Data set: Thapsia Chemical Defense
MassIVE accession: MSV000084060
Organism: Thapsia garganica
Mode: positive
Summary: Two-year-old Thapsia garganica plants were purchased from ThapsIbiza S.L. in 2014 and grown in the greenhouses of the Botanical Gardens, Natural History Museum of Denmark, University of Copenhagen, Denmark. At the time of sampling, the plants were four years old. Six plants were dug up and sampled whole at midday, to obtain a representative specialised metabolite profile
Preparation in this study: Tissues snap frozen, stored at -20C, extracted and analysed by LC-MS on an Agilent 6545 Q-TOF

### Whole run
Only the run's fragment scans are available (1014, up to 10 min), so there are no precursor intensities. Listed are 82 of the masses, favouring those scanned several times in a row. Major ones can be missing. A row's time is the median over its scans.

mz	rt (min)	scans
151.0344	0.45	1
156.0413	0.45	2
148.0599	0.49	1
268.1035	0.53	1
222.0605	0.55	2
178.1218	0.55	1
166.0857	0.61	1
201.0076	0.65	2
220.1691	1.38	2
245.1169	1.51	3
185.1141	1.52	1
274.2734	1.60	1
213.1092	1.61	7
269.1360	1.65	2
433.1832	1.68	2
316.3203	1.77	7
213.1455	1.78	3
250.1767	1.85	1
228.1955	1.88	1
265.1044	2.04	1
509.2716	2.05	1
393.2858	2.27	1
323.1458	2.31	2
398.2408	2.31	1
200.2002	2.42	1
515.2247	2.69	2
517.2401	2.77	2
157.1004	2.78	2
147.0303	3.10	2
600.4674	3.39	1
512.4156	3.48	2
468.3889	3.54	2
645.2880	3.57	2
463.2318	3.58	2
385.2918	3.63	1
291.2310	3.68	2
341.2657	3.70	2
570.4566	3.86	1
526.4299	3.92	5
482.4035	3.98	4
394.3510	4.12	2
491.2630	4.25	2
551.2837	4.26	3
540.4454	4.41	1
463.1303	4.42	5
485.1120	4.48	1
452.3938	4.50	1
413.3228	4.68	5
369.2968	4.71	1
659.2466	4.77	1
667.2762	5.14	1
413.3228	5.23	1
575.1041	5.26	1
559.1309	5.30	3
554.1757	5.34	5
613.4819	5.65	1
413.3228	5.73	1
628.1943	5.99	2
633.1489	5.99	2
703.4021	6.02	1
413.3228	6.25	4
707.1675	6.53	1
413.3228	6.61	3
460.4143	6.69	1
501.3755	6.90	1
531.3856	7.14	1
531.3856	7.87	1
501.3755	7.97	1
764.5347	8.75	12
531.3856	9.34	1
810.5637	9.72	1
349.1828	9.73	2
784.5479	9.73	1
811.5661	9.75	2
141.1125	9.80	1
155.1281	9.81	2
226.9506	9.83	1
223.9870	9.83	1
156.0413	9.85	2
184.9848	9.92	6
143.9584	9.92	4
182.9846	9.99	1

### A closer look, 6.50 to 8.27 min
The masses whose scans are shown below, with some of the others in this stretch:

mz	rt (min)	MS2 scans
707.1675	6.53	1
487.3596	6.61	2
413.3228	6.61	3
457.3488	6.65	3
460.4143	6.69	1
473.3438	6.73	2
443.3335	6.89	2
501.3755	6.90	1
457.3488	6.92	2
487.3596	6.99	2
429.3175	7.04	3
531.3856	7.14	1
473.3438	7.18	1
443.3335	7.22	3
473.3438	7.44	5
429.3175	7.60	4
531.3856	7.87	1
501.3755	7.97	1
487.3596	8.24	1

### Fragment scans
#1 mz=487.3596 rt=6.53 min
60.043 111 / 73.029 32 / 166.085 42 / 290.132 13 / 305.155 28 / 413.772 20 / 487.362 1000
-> Tentative composition C25H52NaO7+. This scan alone may not settle the call.

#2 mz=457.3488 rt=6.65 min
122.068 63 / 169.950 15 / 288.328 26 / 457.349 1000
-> Tentative composition C24H50NaO6+. This scan alone may not settle the call.

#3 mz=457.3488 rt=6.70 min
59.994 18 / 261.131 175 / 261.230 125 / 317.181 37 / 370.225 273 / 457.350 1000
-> Tentative composition C24H50NaO6+. This scan alone may not settle the call.

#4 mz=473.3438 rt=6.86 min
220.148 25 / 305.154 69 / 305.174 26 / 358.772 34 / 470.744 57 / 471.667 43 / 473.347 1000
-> Tentative composition C24H50NaO7+. This scan alone may not settle the call.

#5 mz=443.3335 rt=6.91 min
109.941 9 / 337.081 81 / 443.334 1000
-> Tentative composition C23H48NaO6+. This scan alone may not settle the call.

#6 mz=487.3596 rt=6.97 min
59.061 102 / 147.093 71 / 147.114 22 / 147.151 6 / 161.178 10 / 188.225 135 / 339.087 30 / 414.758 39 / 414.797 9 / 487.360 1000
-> Tentative composition C25H52NaO7+. This scan alone may not settle the call.

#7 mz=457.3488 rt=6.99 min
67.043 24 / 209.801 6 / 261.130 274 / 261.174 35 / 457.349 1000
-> Tentative composition C24H50NaO6+. This scan alone may not settle the call. Confidence 0.69.
Chance of each structure for C24H50O6 [M+Na]+: 24% CCCCCCCCCCCCCCOCCOCCOCCOCCOCCO; 76% none of these
Peak formulas, by exact mass: 261.130: C10H22NaO6+; 457.349: C24H50NaO6+ (precursor)

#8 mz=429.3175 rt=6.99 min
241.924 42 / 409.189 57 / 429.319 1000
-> Tentative composition C22H46NaO6+. This scan alone may not settle the call.

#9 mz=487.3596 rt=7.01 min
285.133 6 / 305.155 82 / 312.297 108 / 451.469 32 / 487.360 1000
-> Tentative composition C25H52NaO7+. This scan alone may not settle the call.

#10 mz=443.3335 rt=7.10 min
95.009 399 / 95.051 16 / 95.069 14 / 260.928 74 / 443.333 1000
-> C23H48NaO6+; most likely C23H48O6 as [M+Na]+. No structure assigned. Confidence 0.72. Likely class: Organooxygen compounds. This scan alone may not settle the call.
Chance of each structure for C23H48O6 [M+Na]+: 5% CCCCCCCCCCCC(C)OCCOCCOCCOCCOCCO (in silico); 5% 2-[2-[2-[2-(2-tridecoxyethoxy)ethoxy]ethoxy]ethoxy]ethanol, CCCCCCCCCCCCCOCCOCCOCCOCCOCCO; 3% CCCCCCCCCC(CCC)OCCOCCOCCOCCOCCO; 87% none of these

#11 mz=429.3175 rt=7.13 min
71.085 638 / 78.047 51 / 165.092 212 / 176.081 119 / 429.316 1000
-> Tentative composition C22H46NaO6+. This scan alone may not settle the call. Confidence 0.70.
Peak formulas, by exact mass: 71.085: C5H11+; 165.092: C10H13O2+; 429.316: C22H46NaO6+ (precursor)

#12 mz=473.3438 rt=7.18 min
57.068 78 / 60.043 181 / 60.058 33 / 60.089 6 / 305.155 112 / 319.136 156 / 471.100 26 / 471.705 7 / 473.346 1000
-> Tentative composition C24H50NaO7+.

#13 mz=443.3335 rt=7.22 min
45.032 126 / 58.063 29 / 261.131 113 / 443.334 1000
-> Tentative composition C23H48NaO6+. This scan alone may not settle the call.

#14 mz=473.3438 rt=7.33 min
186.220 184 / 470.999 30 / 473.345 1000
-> Tentative composition C24H50NaO7+. This scan alone may not settle the call.

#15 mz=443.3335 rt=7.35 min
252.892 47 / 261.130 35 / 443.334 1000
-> Tentative composition C23H48NaO6+. This scan alone may not settle the call.

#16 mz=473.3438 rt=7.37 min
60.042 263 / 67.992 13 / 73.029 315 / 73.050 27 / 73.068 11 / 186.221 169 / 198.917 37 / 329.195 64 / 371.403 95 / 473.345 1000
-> Tentative composition C24H50NaO7+. This scan alone may not settle the call.

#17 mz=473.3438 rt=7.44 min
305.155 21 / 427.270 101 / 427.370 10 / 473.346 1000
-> Tentative composition C24H50NaO7+. This scan alone may not settle the call.

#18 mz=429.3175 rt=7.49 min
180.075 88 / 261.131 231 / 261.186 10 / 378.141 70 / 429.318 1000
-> Tentative composition C22H46NaO6+. This scan alone may not settle the call. Confidence 0.67.
Peak formulas, by exact mass: 261.131: C10H22NaO6+; 429.318: C22H46NaO6+ (precursor)

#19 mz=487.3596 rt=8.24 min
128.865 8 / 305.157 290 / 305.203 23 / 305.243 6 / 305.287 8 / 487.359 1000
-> C25H52NaO7+; most likely C25H52O7 as [M+Na]+. No structure assigned. Confidence 0.91. Likely class: Organooxygen compounds.
Chance of each structure for C25H52O7 [M+Na]+: 18% CCCCCCCCCCCCCOCCOCCOCCOCCOCCOCCO; 5% CCCCCCCCCCCC(C)OCCOCCOCCOCCOCCOCCO (in silico); 77% none of these
Peak formulas, by exact mass: 305.157: C12H26NaO7+; 487.359: C25H52NaO7+ (precursor)

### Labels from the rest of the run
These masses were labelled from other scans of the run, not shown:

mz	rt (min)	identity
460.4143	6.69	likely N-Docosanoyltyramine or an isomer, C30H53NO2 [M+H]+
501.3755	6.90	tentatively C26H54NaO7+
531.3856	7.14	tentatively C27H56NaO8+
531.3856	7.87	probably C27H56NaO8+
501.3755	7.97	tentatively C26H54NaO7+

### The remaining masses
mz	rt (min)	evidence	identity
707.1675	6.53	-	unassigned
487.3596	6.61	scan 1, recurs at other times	tentatively C25H52NaO7+ (perhaps background, or a peak's tail)
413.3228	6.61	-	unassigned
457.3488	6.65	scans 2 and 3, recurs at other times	tentatively C24H50NaO6+ (perhaps background, or a peak's tail)
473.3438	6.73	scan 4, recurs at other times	tentatively C24H50NaO7+ (perhaps background, or a peak's tail)
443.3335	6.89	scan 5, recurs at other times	tentatively C23H48NaO6+ (perhaps background, or a peak's tail)
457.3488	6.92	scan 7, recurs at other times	tentatively C24H50NaO6+ (perhaps background, or a peak's tail)
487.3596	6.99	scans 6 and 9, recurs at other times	tentatively C25H52NaO7+ (perhaps background, or a peak's tail)
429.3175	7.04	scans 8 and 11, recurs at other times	tentatively C22H46NaO6+ (perhaps background, or a peak's tail)
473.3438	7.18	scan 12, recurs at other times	tentatively C24H50NaO7+ (perhaps background, or a peak's tail)
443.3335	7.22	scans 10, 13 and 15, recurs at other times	probably C23H48O6 [M+Na]+ (perhaps background, or a peak's tail)
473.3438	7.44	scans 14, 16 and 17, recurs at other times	tentatively C24H50NaO7+ (perhaps background, or a peak's tail)
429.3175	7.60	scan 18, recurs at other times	tentatively C22H46NaO6+ (perhaps background, or a peak's tail)
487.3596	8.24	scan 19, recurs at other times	probably C25H52O7 [M+Na]+ (perhaps background, or a peak's tail)